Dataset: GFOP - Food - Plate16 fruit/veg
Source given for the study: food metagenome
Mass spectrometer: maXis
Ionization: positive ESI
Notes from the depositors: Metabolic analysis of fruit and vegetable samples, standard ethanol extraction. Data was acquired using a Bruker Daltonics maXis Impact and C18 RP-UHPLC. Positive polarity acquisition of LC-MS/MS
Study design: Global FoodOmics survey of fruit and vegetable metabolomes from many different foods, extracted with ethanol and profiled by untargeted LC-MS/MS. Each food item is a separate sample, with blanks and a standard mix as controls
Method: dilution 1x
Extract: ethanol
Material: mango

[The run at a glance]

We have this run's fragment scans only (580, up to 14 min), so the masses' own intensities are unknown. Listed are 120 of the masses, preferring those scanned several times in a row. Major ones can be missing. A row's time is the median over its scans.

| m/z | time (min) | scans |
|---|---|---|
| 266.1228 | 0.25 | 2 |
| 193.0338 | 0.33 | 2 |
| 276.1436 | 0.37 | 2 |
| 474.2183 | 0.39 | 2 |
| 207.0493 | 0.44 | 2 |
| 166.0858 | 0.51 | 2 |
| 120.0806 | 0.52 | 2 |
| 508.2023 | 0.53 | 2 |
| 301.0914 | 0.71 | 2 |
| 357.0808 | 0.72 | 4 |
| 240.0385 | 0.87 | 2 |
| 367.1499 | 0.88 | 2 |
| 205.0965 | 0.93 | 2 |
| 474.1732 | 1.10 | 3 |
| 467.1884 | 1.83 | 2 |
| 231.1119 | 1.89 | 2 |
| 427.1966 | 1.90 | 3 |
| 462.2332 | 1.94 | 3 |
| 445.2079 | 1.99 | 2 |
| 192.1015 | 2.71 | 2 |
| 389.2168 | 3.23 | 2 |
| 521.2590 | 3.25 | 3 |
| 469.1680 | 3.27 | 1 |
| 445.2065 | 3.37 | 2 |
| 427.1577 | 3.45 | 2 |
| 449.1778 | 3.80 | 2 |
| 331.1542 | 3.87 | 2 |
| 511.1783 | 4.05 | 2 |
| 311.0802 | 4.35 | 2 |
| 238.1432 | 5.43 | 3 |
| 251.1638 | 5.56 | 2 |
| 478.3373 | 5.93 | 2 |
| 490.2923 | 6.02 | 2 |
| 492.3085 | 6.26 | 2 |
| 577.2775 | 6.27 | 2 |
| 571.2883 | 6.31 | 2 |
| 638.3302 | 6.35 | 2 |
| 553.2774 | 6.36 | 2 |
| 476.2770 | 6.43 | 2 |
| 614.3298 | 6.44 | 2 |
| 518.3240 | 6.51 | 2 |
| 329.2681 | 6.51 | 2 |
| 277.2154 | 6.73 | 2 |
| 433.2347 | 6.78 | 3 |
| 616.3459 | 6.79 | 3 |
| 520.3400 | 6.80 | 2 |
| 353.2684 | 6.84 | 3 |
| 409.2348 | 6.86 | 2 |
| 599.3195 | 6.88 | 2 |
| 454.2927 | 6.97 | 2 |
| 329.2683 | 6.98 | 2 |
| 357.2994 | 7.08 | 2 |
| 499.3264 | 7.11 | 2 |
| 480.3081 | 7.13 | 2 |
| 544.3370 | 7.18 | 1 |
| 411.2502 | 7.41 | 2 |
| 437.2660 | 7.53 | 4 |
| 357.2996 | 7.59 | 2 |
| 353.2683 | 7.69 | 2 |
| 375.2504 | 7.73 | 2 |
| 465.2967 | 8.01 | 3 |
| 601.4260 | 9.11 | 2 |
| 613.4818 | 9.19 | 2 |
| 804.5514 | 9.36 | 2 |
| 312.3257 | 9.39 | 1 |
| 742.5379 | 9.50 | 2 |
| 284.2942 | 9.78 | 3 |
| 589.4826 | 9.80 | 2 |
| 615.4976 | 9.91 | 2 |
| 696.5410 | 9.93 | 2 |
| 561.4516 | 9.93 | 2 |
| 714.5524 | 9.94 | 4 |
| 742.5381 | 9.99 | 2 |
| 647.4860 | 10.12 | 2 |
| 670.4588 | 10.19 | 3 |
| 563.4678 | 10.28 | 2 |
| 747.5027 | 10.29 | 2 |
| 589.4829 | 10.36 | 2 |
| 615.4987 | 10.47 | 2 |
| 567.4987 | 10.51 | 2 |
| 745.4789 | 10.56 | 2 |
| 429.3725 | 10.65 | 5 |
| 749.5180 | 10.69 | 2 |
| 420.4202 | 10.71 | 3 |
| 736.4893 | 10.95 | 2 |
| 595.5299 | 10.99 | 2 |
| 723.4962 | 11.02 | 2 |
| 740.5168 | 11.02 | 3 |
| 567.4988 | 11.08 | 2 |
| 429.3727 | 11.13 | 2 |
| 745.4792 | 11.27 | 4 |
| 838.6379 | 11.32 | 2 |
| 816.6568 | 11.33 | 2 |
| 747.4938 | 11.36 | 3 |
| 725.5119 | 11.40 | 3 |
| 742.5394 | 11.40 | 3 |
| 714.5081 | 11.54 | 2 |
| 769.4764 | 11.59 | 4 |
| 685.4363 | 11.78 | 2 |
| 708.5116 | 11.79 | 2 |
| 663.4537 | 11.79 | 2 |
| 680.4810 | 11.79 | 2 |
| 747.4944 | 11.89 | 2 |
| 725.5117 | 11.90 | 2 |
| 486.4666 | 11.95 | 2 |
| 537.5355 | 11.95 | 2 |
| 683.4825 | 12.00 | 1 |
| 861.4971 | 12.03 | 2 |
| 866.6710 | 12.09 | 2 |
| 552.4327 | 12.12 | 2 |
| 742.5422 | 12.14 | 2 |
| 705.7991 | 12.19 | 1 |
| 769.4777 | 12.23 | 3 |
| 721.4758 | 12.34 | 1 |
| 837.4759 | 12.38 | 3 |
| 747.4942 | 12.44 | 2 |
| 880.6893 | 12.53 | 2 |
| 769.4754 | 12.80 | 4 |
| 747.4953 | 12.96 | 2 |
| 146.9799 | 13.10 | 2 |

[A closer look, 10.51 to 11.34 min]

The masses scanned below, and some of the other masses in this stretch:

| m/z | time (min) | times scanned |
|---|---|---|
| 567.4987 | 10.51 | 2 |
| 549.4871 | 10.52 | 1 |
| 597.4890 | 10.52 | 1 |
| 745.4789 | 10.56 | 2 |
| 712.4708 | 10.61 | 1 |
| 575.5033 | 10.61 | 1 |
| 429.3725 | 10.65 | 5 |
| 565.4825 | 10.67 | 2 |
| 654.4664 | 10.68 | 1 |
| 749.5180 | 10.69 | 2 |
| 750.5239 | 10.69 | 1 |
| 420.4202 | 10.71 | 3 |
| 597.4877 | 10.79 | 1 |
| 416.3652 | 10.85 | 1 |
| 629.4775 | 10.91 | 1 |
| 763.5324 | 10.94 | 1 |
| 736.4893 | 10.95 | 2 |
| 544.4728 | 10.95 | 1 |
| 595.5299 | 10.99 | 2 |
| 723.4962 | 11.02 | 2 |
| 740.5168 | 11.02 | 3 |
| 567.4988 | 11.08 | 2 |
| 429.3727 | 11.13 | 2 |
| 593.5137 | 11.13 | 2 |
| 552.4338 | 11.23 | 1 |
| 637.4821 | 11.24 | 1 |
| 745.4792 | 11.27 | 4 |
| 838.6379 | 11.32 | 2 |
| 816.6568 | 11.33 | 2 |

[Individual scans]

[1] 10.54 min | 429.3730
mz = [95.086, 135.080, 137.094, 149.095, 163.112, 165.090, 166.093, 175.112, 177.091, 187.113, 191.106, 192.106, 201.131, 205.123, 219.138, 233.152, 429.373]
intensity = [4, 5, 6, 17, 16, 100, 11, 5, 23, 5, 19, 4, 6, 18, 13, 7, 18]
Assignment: Composition C29H49O2+; not identified further. (p = 0.96). Likely class: Prenol lipids.
Peak assignments: 95.086: C7H11+ | 135.080: C9H11O+ | 163.112: C11H15O+ | 165.090: C10H13O2+ | 175.112: C12H15O+ | 177.091: C11H13O2+ | 191.106: C12H15O2+ | 205.123: C13H17O2+ | 219.138: C14H19O2+ | 429.373: C29H49O2+ (precursor)

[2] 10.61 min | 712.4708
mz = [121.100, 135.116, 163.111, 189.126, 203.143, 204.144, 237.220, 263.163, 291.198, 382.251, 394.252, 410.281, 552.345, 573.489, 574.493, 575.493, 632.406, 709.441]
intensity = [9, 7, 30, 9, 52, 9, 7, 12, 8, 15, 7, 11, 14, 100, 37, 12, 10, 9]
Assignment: Unassigned.

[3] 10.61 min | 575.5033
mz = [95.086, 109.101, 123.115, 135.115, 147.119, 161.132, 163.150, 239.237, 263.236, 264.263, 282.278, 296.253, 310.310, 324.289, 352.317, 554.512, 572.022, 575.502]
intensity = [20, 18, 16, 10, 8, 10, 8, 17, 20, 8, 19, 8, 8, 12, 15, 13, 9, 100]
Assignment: Tentative composition C37H67O4+.

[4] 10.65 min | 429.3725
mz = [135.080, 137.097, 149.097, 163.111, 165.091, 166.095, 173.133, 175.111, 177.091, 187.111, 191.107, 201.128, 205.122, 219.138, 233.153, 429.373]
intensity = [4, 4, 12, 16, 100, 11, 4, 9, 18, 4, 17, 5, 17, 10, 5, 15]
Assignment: Composition C29H49O2+; not identified further. (p = 0.98). Likely class: Prenol lipids.
Peak assignments: 135.080: C9H11O+ | 137.097: C9H13O+ | 149.097: C10H13O+ | 163.111: C11H15O+ | 165.091: C10H13O2+ | 173.133: C13H17+ | 175.111: C12H15O+ | 177.091: C11H13O2+ | 187.111: C13H15O+ | 191.107: C12H15O2+ | 201.128: C14H17O+ | 205.122: C13H17O2+ | 219.138: C14H19O2+ | 233.153: C15H21O2+ loss of C14H28 | 429.373: C29H49O2+ (precursor)
Structure candidates for C29H48O2 [M+H]+, most likely first: 26% Cc1c(C)c2c(c(C)c1O)CCC(C)(C=CCC(C)CCCC(C)CCCC(C)C)O2 | 74% other

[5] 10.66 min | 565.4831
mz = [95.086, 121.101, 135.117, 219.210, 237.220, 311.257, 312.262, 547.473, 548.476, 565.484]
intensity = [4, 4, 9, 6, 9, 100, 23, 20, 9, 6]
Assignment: C35H65O5+; most likely C35H64O5 as [M+H]+. No structure assigned. (p = 0.99). Likely class: Glycerolipids.
Peak assignments: 95.086: C7H11+ | 121.101: C9H13+ | 135.117: C10H15+ | 219.210: C16H27+ | 237.220: C16H29O+ | 311.257: C19H35O3+ | 547.473: C35H63O4+ loss of H2O | 565.484: C35H65O5+ (precursor)

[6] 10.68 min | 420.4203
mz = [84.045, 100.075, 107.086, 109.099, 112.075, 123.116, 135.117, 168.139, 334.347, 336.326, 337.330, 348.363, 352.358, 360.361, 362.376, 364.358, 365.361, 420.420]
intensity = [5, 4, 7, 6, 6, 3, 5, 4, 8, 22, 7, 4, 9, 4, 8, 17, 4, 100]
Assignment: Losses from the precursor: C4H8 to 364.358, C5H8 to 352.358. Candidate ion formulas, none certain: C28H54NO+ 0.77. If right, neutral C28H53NO, [M+H]+. Assuming C28H54NO+: fragments: 364.358 C24H46NO+, 362.376 C25H48N+, 360.361 C25H46N+, 352.358 C23H46NO+, 348.363 C24H46N+, 336.326 C22H42NO+, 334.347 C23H44N+, 168.139 C10H18NO+, 135.117 C10H15+, 112.075 C6H10NO+, 107.086 C8H11+, 100.075 C5H10NO+, 84.045 C4H6NO+.

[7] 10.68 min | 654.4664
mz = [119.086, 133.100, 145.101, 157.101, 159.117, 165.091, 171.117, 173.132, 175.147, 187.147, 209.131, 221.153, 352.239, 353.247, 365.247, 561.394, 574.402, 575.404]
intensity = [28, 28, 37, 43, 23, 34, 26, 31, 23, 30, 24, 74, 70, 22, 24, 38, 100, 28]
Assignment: By mass alone: 173.132 C13H17+, 171.117 C13H15+, 165.091 C10H13O2+, 159.117 C12H15+, 157.101 C12H13+, 145.101 C11H13+, 133.100 C10H13+, 119.086 C9H11+.

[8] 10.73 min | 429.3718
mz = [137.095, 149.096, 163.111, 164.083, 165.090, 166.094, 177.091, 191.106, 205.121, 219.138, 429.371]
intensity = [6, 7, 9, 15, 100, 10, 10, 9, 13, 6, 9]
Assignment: C29H49O2+; most likely C29H48O2 as [M+H]+. No structure assigned. (p = 0.74). Likely class: Prenol lipids.
Peak assignments: 137.095: C9H13O+ | 149.096: C10H13O+ | 163.111: C11H15O+ | 164.083: C10H12O2+• | 165.090: C10H13O2+ | 177.091: C11H13O2+ | 191.106: C12H15O2+ | 205.121: C13H17O2+ | 219.138: C14H19O2+ | 429.371: C29H49O2+ (precursor)

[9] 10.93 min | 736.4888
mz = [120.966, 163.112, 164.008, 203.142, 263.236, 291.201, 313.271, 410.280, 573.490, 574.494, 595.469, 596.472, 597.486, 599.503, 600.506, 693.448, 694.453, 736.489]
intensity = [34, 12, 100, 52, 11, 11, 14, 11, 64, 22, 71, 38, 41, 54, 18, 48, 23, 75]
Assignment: C39H72NNaO8P+; most likely C39H72NO8P as [M+Na]+. No structure assigned. (p = 0.95). Likely class: Glycerophospholipids.
Peak assignments: 163.112: C11H15O+ | 164.008: C2H8NNaO4P+ | 263.236: C18H31O+ | 693.448: C37H67NaO8P+ loss of C2H5N | 736.489: C39H72NNaO8P+ (precursor)

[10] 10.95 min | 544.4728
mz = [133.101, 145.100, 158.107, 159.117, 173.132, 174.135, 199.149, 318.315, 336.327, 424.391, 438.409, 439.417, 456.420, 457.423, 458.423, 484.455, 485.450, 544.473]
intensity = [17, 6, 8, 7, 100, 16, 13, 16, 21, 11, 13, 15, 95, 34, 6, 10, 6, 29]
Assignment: Tentative composition C35H62NO3+. (p = 0.54).
Peak assignments: 133.101: C10H13+ | 159.117: C12H15+ | 173.132: C13H17+ | 199.149: C15H19+ | 318.315: C22H40N+ | 336.327: C22H42NO+ | 438.409: C31H52N+ loss of C4H10O3 | 439.417: C31H53N+• | 456.420: C31H54NO+ loss of C4H8O2 | 544.473: C35H62NO3+ (precursor)

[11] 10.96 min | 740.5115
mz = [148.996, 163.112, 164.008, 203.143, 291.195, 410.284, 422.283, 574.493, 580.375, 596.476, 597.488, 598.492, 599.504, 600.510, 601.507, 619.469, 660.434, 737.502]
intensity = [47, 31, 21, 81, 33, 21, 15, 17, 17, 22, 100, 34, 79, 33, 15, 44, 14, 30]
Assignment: By mass alone: 163.112 C11H15O+.

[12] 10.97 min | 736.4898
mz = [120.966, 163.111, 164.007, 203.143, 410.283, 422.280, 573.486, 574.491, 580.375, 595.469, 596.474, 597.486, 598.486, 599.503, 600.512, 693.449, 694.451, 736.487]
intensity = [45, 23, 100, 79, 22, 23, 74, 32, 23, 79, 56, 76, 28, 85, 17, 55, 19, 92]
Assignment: C39H72NNaO8P+; most likely C39H72NO8P as [M+Na]+. No structure assigned. (p = 0.93). Likely class: Glycerophospholipids.
Peak assignments: 163.111: C11H15O+ | 164.007: C6H5NaO4+• | 203.143: C14H19O+ | 410.283: C23H41NO3P+ | 596.474: C33H68NNaO4P+ loss of C6H4O4 | 600.512: C35H71NO4P+ loss of C4HNaO4 | 693.449: C37H67NaO8P+ loss of C2H5N | 736.487: C39H72NNaO8P+ (precursor)

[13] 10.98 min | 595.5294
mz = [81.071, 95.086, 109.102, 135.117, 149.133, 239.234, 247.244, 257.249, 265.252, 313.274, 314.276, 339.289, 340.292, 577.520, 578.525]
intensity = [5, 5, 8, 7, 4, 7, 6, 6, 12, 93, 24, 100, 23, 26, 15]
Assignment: Tentative composition C37H71O5+.
Peak assignments: 95.086: C7H11+ | 109.102: C8H13+ | 135.117: C10H15+ | 265.252: C18H33O+ | 313.274: C19H37O3+ | 339.289: C21H39O3+ | 577.520: C37H69O4+ loss of H2O

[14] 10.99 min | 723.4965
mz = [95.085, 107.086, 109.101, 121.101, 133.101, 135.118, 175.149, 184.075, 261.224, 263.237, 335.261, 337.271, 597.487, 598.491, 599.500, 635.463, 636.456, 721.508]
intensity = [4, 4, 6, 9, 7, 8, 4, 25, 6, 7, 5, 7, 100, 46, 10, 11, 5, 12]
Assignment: C41H72O8P+; most likely C41H71O8P as [M+H]+. No structure assigned. (p = 0.96).
Peak assignments: 95.085: C7H11+ | 107.086: C8H11+ | 109.101: C8H13+ | 121.101: C9H13+ | 133.101: C10H13+ | 175.149: C13H19+ | 263.237: C18H31O+ | 599.500: C39H67O4+ loss of C2H5O4P | 635.463: C34H68O8P+ loss of C7H4

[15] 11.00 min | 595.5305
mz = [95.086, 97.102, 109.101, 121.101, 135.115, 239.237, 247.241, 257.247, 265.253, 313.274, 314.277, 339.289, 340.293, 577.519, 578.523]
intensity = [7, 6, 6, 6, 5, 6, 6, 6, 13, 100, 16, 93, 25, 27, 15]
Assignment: Tentative composition C37H71O5+.
Peak assignments: 95.086: C7H11+ | 109.101: C8H13+ | 121.101: C9H13+ | 239.237: C16H31O+ | 247.241: C18H31+ | 257.247: C16H33O2+ | 265.253: C18H33O+ | 313.274: C19H37O3+ | 339.289: C21H39O3+ | 577.519: C37H69O4+ loss of H2O

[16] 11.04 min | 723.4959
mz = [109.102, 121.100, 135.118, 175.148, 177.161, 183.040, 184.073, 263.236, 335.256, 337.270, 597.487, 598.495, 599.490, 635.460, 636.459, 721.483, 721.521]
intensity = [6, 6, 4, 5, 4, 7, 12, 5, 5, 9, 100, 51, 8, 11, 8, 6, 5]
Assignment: C41H72O8P+; most likely C41H71O8P as [M+H]+. No structure assigned. (p = 0.95).
Peak assignments: 109.102: C8H13+ | 175.148: C13H19+ | 263.236: C18H31O+ | 335.256: C21H35O3+ | 598.495: C39H66O4+•

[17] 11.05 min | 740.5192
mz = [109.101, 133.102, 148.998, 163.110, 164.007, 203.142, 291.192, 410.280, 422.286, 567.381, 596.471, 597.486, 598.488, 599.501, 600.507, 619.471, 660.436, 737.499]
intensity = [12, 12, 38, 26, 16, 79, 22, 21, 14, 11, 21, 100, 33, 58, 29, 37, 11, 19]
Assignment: [M+H]+ of PE 36:4, C41H74NO8P (rule-based lipid annotation). Sum composition; the individual chains are not resolved.
Peak assignments: 109.101: C8H13+ | 133.102: C10H13+ | 203.142: C14H19O+ | 410.280: C23H41NO3P+ | 567.381: C32H56O6P+ loss of C9H19NO2 | 599.501: C39H67O4+ loss of C2H8NO4P | 619.471: C34H68O7P+ loss of C7H7NO | 660.436: C38H63NO6P+

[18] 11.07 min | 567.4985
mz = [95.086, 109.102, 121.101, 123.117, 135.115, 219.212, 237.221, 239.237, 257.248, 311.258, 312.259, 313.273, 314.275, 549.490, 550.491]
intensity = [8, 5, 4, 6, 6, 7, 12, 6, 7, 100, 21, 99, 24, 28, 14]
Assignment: C35H67O5+; most likely C35H66O5 as [M+H]+. No structure assigned. (p = 1.00).
Peak assignments: 95.086: C7H11+ | 109.102: C8H13+ | 121.101: C9H13+ | 123.117: C9H15+ | 237.221: C16H29O+ | 239.237: C16H31O+ | 257.248: C16H33O2+ | 311.258: C19H35O3+ | 313.273: C19H37O3+ | 549.490: C35H65O4+ loss of H2O

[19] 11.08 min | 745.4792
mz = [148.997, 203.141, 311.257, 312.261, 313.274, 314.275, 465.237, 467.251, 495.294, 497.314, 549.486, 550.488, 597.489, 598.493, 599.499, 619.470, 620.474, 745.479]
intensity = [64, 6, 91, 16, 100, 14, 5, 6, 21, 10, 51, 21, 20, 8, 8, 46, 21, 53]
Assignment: C41H71NaO8P+; most likely C41H71O8P as [M+Na]+. No structure assigned. (p = 0.79). Likely class: Glycerophospholipids. A better scan would help confirm this.
Peak assignments: 148.997: C2H7NaO4P+ | 203.141: C12H20NaO+ | 311.257: C19H35O3+ | 313.274: C19H37O3+ | 467.251: C23H41NaO6P+ | 497.314: C29H47NaO3P+ | 597.489: C39H65O4+ loss of C2H6NaO4P | 745.479: C41H71NaO8P+ (precursor)

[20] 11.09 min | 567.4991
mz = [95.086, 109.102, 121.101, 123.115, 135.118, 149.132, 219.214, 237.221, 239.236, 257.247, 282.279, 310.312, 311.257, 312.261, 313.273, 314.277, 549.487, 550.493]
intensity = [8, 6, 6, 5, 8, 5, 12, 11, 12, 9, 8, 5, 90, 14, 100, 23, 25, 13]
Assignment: C35H67O5+; most likely C35H66O5 as [M+H]+. No structure assigned. (p = 1.00). Likely class: Glycerolipids.
Peak assignments: 95.086: C7H11+ | 109.102: C8H13+ | 121.101: C9H13+ | 149.132: C11H17+ | 237.221: C16H29O+ | 239.236: C16H31O+ | 257.247: C16H33O2+ | 311.257: C19H35O3+ | 313.273: C19H37O3+ | 549.487: C35H65O4+ loss of H2O

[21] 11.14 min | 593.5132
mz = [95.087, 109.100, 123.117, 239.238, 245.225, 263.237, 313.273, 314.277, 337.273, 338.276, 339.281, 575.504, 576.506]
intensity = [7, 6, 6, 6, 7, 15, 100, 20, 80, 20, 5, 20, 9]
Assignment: C37H69O5+; most likely C37H68O5 as [M+H]+. No structure assigned. (p = 1.00). Likely class: Glycerolipids.
Peak assignments: 109.100: C8H13+ | 123.117: C9H15+ | 239.238: C16H31O+ | 245.225: C18H29+ | 263.237: C18H31O+ | 313.273: C19H37O3+ | 337.273: C21H37O3+ | 575.504: C37H67O4+ loss of H2O

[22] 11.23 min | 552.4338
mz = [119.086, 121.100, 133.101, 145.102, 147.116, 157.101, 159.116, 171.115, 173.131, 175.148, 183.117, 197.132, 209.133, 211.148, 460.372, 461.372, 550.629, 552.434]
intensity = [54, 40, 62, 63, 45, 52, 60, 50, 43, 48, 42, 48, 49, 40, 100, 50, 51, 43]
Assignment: Losses from the precursor: C3H9NO2 to 461.372. By mass alone: 159.116 C12H15+, 157.101 C12H13+, 147.116 C11H15+, 133.101 C10H13+, 119.086 C9H11+.

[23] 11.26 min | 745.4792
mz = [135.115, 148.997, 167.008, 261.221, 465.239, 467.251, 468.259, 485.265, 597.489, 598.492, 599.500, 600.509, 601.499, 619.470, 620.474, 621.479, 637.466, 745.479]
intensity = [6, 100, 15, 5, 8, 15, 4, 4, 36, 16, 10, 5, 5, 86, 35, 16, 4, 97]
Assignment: C41H71NaO8P+; most likely C41H71O8P as [M+Na]+. No structure assigned. (p = 0.94). Likely class: Glycerophospholipids.
Peak assignments: 148.997: C2H7NaO4P+ | 167.008: C2H9NaO5P+ | 261.221: C18H29O+ | 467.251: C23H41NaO6P+ | 597.489: C39H65O4+ loss of C2H6NaO4P | 745.479: C41H71NaO8P+ (precursor)

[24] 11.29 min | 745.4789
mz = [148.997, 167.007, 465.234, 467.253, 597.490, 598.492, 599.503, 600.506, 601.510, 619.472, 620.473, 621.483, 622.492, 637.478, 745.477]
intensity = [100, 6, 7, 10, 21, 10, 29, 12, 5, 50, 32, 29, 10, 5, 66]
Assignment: C41H71NaO8P+; most likely C41H71O8P as [M+Na]+. No structure assigned. (p = 0.94).
Peak assignments: 148.997: C2H7NaO4P+ | 597.490: C39H65O4+ loss of C2H6NaO4P | 621.483: C39H66NaO4+ loss of C2H5O4P | 637.478: C39H66NaO5+ loss of C2H5O3P | 745.477: C41H71NaO8P+ (precursor)

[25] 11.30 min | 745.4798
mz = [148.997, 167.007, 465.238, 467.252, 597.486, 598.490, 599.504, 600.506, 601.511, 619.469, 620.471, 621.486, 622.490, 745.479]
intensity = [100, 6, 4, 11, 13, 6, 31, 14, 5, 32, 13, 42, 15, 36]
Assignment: C41H71NaO8P+; most likely C41H71O8P as [M+Na]+. No structure assigned. (p = 0.92).
Peak assignments: 148.997: C2H7NaO4P+ | 467.252: C23H41NaO6P+ | 599.504: C39H67O4+ loss of C2H4NaO4P | 621.486: C39H66NaO4+ loss of C2H5O4P | 745.479: C41H71NaO8P+ (precursor)

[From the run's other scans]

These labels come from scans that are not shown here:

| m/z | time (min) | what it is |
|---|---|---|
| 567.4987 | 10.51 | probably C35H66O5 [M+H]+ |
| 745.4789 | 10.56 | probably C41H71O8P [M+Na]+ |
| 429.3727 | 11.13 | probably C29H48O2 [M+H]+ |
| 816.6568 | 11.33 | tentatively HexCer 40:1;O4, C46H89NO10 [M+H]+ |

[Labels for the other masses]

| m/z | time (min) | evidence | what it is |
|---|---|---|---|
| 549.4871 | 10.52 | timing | probably [M+H-H2O]+ of the molecule that gives 567.4987 (C35H66O5) |
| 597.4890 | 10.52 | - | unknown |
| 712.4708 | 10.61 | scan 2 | unknown |
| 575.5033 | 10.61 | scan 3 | tentatively C37H67O4+ |
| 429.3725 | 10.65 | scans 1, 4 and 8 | probably C29H48O2 [M+H]+ |
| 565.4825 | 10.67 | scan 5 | probably C35H64O5 [M+H]+ |
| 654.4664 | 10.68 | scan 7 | unknown |
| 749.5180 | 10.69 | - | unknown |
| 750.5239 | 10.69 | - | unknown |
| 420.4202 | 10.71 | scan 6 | unknown |
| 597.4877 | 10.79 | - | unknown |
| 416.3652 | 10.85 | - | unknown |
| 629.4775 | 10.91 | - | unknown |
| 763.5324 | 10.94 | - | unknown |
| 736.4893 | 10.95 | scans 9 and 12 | probably C39H72NO8P [M+Na]+ |
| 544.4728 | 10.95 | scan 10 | tentatively C35H62NO3+ |
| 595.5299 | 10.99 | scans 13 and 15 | tentatively C37H71O5+ |
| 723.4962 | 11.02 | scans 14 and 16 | probably C41H71O8P [M+H]+ |
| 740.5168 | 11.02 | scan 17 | PE 36:4, C41H74NO8P [M+H]+ |
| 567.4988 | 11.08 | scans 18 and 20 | probably C35H66O5 [M+H]+ |
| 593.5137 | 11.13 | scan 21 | probably C37H68O5 [M+H]+ |
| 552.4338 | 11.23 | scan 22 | unknown |
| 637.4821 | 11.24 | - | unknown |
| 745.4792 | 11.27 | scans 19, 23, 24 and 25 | probably C41H71O8P [M+Na]+ |
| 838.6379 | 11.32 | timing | probably [M+Na]+ of the molecule that gives 816.6568 (tentatively HexCer 40:1;O4) |

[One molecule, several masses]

- At 10.51 min, 2 masses probably come from one molecule, C35H66O5: 567.4987 [M+H]+ and 549.4871 [M+H-H2O]+.
- At 11.33 min, 2 masses probably come from one molecule, tentatively HexCer 40:1;O4 (C46H89NO10): 816.6568 [M+H]+ and 838.6379 [M+Na]+.